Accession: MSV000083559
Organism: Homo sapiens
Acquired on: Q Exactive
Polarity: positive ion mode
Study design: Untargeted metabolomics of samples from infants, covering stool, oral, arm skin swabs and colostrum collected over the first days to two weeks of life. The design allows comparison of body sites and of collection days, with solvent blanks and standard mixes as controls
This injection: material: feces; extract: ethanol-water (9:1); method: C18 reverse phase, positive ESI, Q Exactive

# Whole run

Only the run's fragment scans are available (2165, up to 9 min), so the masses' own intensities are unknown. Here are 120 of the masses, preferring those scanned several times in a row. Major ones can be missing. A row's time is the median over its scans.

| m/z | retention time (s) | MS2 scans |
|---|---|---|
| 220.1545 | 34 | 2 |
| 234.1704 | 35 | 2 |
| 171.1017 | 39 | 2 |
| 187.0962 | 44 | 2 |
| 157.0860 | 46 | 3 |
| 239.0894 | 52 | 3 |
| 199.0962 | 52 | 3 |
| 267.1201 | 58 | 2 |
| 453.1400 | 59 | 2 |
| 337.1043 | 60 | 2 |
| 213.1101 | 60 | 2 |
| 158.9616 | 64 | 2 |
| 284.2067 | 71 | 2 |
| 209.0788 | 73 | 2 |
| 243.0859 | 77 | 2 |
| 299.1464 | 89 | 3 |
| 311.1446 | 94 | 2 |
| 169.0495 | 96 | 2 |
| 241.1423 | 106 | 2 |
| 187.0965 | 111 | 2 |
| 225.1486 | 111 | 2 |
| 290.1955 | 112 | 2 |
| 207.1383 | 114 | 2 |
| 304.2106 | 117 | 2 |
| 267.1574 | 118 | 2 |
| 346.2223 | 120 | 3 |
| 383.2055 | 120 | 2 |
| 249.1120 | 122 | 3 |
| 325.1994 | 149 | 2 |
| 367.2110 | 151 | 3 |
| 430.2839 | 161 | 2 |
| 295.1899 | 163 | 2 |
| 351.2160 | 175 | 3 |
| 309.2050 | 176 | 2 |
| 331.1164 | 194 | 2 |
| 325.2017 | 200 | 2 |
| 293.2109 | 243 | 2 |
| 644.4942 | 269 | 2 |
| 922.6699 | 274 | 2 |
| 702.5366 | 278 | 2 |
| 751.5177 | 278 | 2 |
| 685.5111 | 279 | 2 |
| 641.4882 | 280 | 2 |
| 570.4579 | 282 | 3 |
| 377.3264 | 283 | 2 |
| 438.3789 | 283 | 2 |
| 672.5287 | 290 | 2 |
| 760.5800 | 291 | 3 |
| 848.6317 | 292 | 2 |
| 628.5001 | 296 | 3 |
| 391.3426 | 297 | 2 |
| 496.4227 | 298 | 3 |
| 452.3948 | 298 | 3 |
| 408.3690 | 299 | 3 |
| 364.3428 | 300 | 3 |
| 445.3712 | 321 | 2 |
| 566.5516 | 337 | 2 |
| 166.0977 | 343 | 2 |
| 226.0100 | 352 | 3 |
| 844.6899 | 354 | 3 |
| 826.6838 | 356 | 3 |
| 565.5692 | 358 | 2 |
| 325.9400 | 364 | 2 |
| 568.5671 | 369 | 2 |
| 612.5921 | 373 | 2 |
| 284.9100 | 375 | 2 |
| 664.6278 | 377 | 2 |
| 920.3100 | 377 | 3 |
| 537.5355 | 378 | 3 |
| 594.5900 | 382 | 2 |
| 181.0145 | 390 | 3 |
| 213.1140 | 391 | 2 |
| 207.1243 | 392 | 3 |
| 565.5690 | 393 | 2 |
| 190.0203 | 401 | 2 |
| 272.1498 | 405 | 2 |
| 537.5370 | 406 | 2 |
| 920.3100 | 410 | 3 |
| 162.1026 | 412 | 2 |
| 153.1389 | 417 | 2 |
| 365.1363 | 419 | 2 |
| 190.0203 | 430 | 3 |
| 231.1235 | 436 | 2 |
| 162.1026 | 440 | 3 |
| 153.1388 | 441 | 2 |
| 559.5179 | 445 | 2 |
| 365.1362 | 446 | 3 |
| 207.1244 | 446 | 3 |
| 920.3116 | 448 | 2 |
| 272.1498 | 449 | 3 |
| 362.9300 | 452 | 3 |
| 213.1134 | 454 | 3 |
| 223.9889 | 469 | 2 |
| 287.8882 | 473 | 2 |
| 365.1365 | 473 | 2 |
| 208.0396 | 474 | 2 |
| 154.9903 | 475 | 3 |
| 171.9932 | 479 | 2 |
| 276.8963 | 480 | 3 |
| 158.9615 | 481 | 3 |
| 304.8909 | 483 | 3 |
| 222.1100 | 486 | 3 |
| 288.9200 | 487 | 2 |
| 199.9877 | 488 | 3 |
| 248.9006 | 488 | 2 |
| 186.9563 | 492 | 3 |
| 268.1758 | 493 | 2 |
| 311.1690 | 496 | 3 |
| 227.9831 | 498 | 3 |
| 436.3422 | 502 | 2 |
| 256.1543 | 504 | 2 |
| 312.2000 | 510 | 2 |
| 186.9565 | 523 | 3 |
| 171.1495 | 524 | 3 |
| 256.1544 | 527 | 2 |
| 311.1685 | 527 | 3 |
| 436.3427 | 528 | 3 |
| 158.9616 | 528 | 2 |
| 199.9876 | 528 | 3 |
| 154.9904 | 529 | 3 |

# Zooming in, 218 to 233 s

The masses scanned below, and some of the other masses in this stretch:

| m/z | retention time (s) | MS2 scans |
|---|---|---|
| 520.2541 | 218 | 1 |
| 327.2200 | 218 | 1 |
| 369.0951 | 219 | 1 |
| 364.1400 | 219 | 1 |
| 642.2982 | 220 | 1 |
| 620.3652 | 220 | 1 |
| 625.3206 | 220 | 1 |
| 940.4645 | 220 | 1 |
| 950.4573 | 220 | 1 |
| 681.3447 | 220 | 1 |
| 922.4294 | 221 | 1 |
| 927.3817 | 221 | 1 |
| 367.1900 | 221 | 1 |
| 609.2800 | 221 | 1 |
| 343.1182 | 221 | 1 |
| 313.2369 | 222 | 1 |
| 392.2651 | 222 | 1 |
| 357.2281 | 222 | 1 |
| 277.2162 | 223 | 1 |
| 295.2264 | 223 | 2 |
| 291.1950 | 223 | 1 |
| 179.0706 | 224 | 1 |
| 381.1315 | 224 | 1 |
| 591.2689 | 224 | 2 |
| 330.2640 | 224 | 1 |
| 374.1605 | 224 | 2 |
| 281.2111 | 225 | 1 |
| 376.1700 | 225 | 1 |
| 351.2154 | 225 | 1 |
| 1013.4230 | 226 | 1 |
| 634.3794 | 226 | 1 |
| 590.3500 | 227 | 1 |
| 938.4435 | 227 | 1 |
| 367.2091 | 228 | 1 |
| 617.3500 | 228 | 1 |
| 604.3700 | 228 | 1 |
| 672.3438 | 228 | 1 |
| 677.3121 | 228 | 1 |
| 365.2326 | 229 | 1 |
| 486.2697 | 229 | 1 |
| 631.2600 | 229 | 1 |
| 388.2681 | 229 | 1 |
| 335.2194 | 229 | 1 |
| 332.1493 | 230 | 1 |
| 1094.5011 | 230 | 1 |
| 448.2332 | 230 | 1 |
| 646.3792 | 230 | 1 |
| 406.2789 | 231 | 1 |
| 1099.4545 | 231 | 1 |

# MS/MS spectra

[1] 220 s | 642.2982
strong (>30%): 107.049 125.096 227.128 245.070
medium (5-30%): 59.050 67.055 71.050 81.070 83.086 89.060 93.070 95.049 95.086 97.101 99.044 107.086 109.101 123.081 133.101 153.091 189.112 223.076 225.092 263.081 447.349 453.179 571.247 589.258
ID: Fragments with one fitting formula: 133.101 C10H13+, 109.101 C8H13+, 107.086 C8H11+, 97.101 C7H13+, 95.086 C7H11+, 93.070 C7H9+, 89.060 C4H9O2+, 83.086 C6H11+, 81.070 C6H9+, 67.055 C5H7+, 59.050 C3H7O+. No confident formula. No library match.

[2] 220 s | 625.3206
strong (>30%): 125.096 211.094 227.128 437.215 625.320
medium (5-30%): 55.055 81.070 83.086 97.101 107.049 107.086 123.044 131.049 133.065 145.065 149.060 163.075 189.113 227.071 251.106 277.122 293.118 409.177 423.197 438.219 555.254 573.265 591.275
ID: Fragments with one fitting formula: 107.086 C8H11+, 97.101 C7H13+, 83.086 C6H11+, 81.070 C6H9+, 55.055 C4H7+. No confident formula. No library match.

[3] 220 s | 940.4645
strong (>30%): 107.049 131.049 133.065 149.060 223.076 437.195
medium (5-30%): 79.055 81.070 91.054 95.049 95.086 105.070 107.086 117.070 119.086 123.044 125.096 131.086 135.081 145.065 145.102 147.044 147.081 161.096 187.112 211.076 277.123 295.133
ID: Fragments with one fitting formula: 145.102 C11H13+, 131.086 C10H11+, 119.086 C9H11+, 117.070 C9H9+, 107.086 C8H11+, 105.070 C8H9+, 95.086 C7H11+, 91.054 C7H7+, 81.070 C6H9+, 79.055 C6H7+. No confident formula. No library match.

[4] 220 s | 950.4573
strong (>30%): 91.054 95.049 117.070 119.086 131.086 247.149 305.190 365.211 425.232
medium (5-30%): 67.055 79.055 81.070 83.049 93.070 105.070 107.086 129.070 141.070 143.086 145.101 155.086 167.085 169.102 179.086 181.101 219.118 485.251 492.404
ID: Fragments with one fitting formula: 169.102 C13H13+, 155.086 C12H11+, 145.101 C11H13+, 143.086 C11H11+, 141.070 C11H9+, 131.086 C10H11+, 129.070 C10H9+, 119.086 C9H11+, 117.070 C9H9+, 107.086 C8H11+, 105.070 C8H9+, 93.070 C7H9+, 91.054 C7H7+, 81.070 C6H9+, 79.055 C6H7+, 67.055 C5H7+. Often a marker: 91.054 (benzyl or tropylium); isomers are possible. No confident formula. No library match.

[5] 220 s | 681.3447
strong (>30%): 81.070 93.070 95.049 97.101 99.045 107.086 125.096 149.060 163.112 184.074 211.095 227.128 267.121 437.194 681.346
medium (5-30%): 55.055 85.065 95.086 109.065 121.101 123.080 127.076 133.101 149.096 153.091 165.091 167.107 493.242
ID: Fragments with one fitting formula: 133.101 C10H13+, 121.101 C9H13+, 107.086 C8H11+, 97.101 C7H13+, 95.086 C7H11+, 93.070 C7H9+, 81.070 C6H9+, 55.055 C4H7+. No confident formula. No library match.

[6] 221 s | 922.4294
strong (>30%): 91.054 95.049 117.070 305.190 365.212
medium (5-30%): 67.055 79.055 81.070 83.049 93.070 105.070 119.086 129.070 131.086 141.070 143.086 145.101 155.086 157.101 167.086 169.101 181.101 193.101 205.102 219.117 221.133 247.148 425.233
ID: Fragments with one fitting formula: 169.101 C13H13+, 157.101 C12H13+, 155.086 C12H11+, 145.101 C11H13+, 143.086 C11H11+, 141.070 C11H9+, 131.086 C10H11+, 129.070 C10H9+, 119.086 C9H11+, 117.070 C9H9+, 105.070 C8H9+, 93.070 C7H9+, 91.054 C7H7+, 81.070 C6H9+, 79.055 C6H7+, 67.055 C5H7+. Often a marker: 91.054 (benzyl or tropylium); isomers are possible. No confident formula. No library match.

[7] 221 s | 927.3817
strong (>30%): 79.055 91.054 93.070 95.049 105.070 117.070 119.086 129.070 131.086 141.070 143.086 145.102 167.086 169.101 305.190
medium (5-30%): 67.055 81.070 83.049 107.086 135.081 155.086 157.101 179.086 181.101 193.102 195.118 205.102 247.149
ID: Fragments with one fitting formula: 169.101 C13H13+, 157.101 C12H13+, 155.086 C12H11+, 145.102 C11H13+, 143.086 C11H11+, 141.070 C11H9+, 131.086 C10H11+, 129.070 C10H9+, 119.086 C9H11+, 117.070 C9H9+, 107.086 C8H11+, 105.070 C8H9+, 93.070 C7H9+, 91.054 C7H7+, 81.070 C6H9+, 79.055 C6H7+, 67.055 C5H7+. Often a marker: 91.054 (benzyl or tropylium); isomers are possible. No confident formula. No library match.

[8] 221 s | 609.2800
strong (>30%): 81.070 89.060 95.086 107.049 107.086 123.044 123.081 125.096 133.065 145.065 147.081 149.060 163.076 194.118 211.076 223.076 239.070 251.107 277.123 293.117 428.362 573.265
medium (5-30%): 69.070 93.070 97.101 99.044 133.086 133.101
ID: Ion formula probably C38H41O7+. A better scan would help confirm this.
Assigned peaks:
- 573.265 = C38H37O5+ (2 H2O lost)
- 293.117 = C19H17O3+
- 277.123 = C19H17O2+
- 251.107 = C17H15O2+
- 239.070 = C15H11O3+
- 223.076 = C15H11O2+
- 211.076 = C14H11O2+
- 163.076 = C10H11O2+
- 149.060 = C9H9O2+
- 147.081 = C10H11O+
- 145.065 = C10H9O+
- 133.101 = C10H13+
- 133.065 = C9H9O+
- 125.096 = C8H13O+
- 123.081 = C8H11O+
- 123.044 = C7H7O2+
- 107.086 = C8H11+
- 107.049 = C7H7O+
- 99.044 = C5H7O2+
- 97.101 = C7H13+
- 95.086 = C7H11+
- 93.070 = C7H9+
- 81.070 = C6H9+
- 69.070 = C5H9+

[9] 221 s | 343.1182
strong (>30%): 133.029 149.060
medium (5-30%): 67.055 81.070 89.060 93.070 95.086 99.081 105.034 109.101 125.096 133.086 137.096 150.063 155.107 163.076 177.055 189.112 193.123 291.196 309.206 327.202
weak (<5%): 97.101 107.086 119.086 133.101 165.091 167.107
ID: C19H19O6+; most likely C19H18O6 as [M+H]+. No structure assigned.
Ranked candidates for C19H18O6 [M+H]+:
- 2-[2-(2-oxo-2-phenylacetyl)oxyethoxy]ethyl benzoate, O=C(OCCOCCOC(=O)c1ccccc1)C(=O)c1ccccc1, p=25%
- [3-(2-benzoyloxyethoxy)-3-oxopropyl] benzoate, O=C(CCOC(=O)c1ccccc1)OCCOC(=O)c1ccccc1, p=4%
- not listed, p=71%
Assigned peaks:
- 177.055 = C10H9O3+
- 165.091 = C10H13O2+
- 163.076 = C10H11O2+
- 149.060 = C9H9O2+
- 137.096 = C9H13O+
- 133.101 = C10H13+
- 133.029 = C8H5O2+
- 125.096 = C8H13O+
- 119.086 = C9H11+
- 109.101 = C8H13+
- 107.086 = C8H11+
- 105.034 = C7H5O+
- 99.081 = C6H11O+
- 97.101 = C7H13+
- 95.086 = C7H11+
- 93.070 = C7H9+
- 89.060 = C4H9O2+
- 81.070 = C6H9+
- 67.055 = C5H7+

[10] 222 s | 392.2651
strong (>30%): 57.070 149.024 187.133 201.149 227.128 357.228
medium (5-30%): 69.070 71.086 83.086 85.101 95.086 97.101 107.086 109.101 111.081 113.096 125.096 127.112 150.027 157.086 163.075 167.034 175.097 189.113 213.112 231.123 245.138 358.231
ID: Ion formula probably C19H38NO7+.
Assigned peaks:
- 357.228 = C19H33O6+ (H2O + NH3 lost)
- 245.138 = C12H21O5+
- 231.123 = C11H19O5+
- 213.112 = C11H17O4+
- 201.149 = C11H21O3+
- 189.113 = C9H17O4+
- 187.133 = C10H19O3+
- 175.097 = C8H15O4+
- 167.034 = C8H7O4+
- 163.075 = C10H11O2+
- 157.086 = C8H13O3+
- 149.024 = C8H5O3+
- 127.112 = C8H15O+
- 125.096 = C8H13O+
- 113.096 = C7H13O+
- 111.081 = C7H11O+
- 109.101 = C8H13+
- 107.086 = C8H11+
- 97.101 = C7H13+
- 95.086 = C7H11+
- 85.101 = C6H13+
- 83.086 = C6H11+
- 71.086 = C5H11+
- 69.070 = C5H9+
- 57.070 = C4H9+

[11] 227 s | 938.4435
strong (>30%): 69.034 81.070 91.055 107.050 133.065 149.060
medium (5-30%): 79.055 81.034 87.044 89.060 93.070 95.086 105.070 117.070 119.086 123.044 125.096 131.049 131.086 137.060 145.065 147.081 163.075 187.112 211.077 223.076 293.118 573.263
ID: Fragments with one fitting formula: 131.086 C10H11+, 119.086 C9H11+, 117.070 C9H9+, 105.070 C8H9+, 95.086 C7H11+, 93.070 C7H9+, 91.055 C7H7+, 89.060 C4H9O2+, 87.044 C4H7O2+, 81.070 C6H9+, 79.055 C6H7+. Often a marker: 91.055 (benzyl or tropylium); isomers are possible. No confident formula. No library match.

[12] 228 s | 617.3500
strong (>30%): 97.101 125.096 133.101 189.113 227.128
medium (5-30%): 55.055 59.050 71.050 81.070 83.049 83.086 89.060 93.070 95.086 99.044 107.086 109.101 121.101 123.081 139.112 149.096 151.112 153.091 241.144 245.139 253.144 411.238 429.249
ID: Ion formula probably C31H53O12+.
Assigned peaks:
- 429.249 = C22H37O8+
- 411.238 = C22H35O7+
- 253.144 = C14H21O4+
- 245.139 = C12H21O5+
- 241.144 = C13H21O4+
- 227.128 = C12H19O4+
- 189.113 = C9H17O4+
- 153.091 = C9H13O2+
- 151.112 = C10H15O+
- 149.096 = C10H13O+
- 139.112 = C9H15O+
- 133.101 = C10H13+
- 125.096 = C8H13O+
- 123.081 = C8H11O+
- 121.101 = C9H13+
- 109.101 = C8H13+
- 107.086 = C8H11+
- 99.044 = C5H7O2+
- 97.101 = C7H13+
- 95.086 = C7H11+
- 93.070 = C7H9+
- 89.060 = C4H9O2+
- 83.086 = C6H11+
- 83.049 = C5H7O+
- 81.070 = C6H9+
- 71.050 = C4H7O+
- 59.050 = C3H7O+
- 55.055 = C4H7+

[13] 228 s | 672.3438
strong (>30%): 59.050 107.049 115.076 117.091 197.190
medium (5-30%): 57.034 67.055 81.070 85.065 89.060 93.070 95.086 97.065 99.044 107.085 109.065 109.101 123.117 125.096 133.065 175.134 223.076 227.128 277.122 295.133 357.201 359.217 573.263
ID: Fragments with one fitting formula: 123.117 C9H15+, 109.101 C8H13+, 107.085 C8H11+, 95.086 C7H11+, 93.070 C7H9+, 89.060 C4H9O2+, 81.070 C6H9+, 67.055 C5H7+, 59.050 C3H7O+, 57.034 C3H5O+. Often a marker: 89.060 (polyethylene glycol unit); isomers are possible. Tentative formulas, best first: C29H54NO16+ 0.15. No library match.

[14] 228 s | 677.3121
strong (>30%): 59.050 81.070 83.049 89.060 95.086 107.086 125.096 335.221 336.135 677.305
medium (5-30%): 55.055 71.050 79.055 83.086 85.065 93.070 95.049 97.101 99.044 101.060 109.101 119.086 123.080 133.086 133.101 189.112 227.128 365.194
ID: Fragments with one fitting formula: 133.101 C10H13+, 119.086 C9H11+, 109.101 C8H13+, 107.086 C8H11+, 97.101 C7H13+, 95.086 C7H11+, 93.070 C7H9+, 89.060 C4H9O2+, 83.086 C6H11+, 81.070 C6H9+, 79.055 C6H7+, 59.050 C3H7O+, 55.055 C4H7+. Often a marker: 89.060 (polyethylene glycol unit); isomers are possible. No confident formula. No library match.

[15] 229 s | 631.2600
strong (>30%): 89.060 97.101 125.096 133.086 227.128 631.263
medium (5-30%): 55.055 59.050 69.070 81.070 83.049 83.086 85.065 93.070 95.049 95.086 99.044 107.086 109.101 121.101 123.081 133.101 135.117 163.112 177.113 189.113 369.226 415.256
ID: Fragments with one fitting formula: 135.117 C10H15+, 133.101 C10H13+, 121.101 C9H13+, 109.101 C8H13+, 107.086 C8H11+, 97.101 C7H13+, 95.086 C7H11+, 93.070 C7H9+, 89.060 C4H9O2+, 83.086 C6H11+, 81.070 C6H9+, 69.070 C5H9+, 59.050 C3H7O+, 55.055 C4H7+. Often a marker: 89.060 (polyethylene glycol unit); isomers are possible. Tentative formulas, best first: C29H43O15+ 0.45. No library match.

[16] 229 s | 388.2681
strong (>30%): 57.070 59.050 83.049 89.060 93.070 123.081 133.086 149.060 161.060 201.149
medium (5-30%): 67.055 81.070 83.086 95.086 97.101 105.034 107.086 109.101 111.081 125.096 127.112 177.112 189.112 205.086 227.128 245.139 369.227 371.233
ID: C20H38NO6+; most likely C20H34O6 as [M+NH4]+. No structure assigned.
Assigned peaks:
- 245.139 = C12H21O5+
- 227.128 = C12H19O4+
- 205.086 = C12H13O3+
- 201.149 = C11H21O3+
- 189.112 = C9H17O4+
- 177.112 = C8H17O4+
- 161.060 = C10H9O2+
- 149.060 = C9H9O2+
- 133.086 = C6H13O3+
- 127.112 = C8H15O+
- 125.096 = C8H13O+
- 123.081 = C8H11O+
- 111.081 = C7H11O+
- 109.101 = C8H13+
- 107.086 = C8H11+
- 105.034 = C7H5O+
- 97.101 = C7H13+
- 95.086 = C7H11+
- 93.070 = C7H9+
- 89.060 = C4H9O2+
- 83.086 = C6H11+
- 83.049 = C5H7O+
- 81.070 = C6H9+
- 67.055 = C5H7+
- 59.050 = C3H7O+
- 57.070 = C4H9+

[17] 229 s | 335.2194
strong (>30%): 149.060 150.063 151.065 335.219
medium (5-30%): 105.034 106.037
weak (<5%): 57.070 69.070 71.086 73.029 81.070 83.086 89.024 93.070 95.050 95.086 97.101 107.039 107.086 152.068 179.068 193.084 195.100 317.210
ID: C18H32NaO4+; most likely C18H32O4 as [M+Na]+. No structure assigned.

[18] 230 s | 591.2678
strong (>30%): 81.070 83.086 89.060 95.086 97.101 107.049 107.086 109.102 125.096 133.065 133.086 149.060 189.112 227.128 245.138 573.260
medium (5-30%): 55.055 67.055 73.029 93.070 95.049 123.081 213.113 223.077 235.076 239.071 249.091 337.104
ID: Neutral losses: H2O to 573.260. Fragments with one fitting formula: 109.102 C8H13+, 107.086 C8H11+, 97.101 C7H13+, 95.086 C7H11+, 93.070 C7H9+, 89.060 C4H9O2+, 83.086 C6H11+, 81.070 C6H9+, 73.029 C3H5O2+, 67.055 C5H7+, 55.055 C4H7+. Often a marker: 89.060 (polyethylene glycol unit); isomers are possible. No confident formula. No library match.

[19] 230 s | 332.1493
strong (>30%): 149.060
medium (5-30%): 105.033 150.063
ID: Tentatively Diethylene glycol dibenzoate, O=C(OCCOCCOC(=O)c1ccccc1)c1ccccc1 (C18H18O5, [M+NH4]+).
Ranked candidates for C18H18O5 [M+NH4]+:
- Diethylene glycol dibenzoate, O=C(OCCOCCOC(=O)c1ccccc1)c1ccccc1, p=70%
- not listed, p=30%
Assigned peaks:
- 149.060 = C9H9O2+
- 105.033 = C7H5O+

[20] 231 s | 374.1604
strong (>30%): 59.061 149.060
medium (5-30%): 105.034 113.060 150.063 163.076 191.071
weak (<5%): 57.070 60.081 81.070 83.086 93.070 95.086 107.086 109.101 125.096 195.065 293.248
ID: C20H24NO6+; most likely C20H20O6 as [M+NH4]+. No structure assigned.
Assigned peaks:
- 191.071 = C11H11O3+
- 163.076 = C10H11O2+
- 149.060 = C9H9O2+
- 113.060 = C6H9O2+
- 105.034 = C7H5O+

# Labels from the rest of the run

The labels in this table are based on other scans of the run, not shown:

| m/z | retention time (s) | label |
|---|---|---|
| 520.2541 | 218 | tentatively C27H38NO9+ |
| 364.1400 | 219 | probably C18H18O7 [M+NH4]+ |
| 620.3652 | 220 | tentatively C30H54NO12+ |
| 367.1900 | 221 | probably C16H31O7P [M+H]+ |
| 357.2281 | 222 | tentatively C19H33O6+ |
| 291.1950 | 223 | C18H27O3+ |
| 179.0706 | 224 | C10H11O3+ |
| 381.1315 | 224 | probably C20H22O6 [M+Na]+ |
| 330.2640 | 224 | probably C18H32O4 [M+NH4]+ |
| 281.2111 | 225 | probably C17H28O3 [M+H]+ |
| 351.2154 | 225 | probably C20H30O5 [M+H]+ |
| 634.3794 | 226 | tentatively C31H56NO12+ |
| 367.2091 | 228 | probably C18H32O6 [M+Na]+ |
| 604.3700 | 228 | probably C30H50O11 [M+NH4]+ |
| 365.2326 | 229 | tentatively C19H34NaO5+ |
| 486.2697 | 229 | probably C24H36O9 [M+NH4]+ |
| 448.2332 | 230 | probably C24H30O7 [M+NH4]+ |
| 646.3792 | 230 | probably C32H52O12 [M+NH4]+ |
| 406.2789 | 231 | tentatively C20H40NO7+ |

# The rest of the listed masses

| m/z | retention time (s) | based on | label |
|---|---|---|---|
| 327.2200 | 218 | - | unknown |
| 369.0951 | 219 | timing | probably [M+Na]+ of the molecule that gives 364.1400 (C18H18O7) |
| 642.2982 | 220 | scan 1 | unknown |
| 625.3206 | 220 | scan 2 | unknown |
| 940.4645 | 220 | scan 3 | unknown |
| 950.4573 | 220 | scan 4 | unknown |
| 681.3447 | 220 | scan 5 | unknown |
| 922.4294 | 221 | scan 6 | unknown |
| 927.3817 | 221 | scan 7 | unknown |
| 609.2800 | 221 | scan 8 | tentatively C38H41O7+ |
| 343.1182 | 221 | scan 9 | probably C19H18O6 [M+H]+ |
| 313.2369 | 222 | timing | probably [M+H]+ of the molecule that gives 330.2640 (C18H32O4) |
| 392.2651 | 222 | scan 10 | tentatively C19H38NO7+ |
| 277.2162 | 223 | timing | probably [M+H-2H2O]+ of the molecule that gives 330.2640 (C18H32O4) |
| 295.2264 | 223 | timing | probably [M+H-H2O]+ of the molecule that gives 330.2640 (C18H32O4) |
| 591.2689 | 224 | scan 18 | unknown |
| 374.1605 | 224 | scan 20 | probably C20H20O6 [M+NH4]+ |
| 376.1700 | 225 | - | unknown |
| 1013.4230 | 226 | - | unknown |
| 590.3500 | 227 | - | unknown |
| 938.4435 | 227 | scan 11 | unknown |
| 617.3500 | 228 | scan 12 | tentatively C31H53O12+ |
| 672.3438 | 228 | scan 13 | unknown |
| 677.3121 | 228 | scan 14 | unknown |
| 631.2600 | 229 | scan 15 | unknown |
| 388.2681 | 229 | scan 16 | probably C20H34O6 [M+NH4]+ |
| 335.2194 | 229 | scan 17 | probably C18H32O4 [M+Na]+ |
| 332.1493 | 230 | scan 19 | tentatively Diethylene glycol dibenzoate, C18H18O5 [M+NH4]+, usually a lab contaminant |
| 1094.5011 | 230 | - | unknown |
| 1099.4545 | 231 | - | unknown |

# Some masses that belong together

- At 219 s, 2 masses probably come from one molecule, C18H18O7: 364.1400 [M+NH4]+ and 369.0951 [M+Na]+.
- At 224 s, 4 masses probably come from one molecule, C18H32O4: 330.2640 [M+NH4]+, 313.2369 [M+H]+, 295.2264 [M+H-H2O]+ and 277.2162 [M+H-2H2O]+.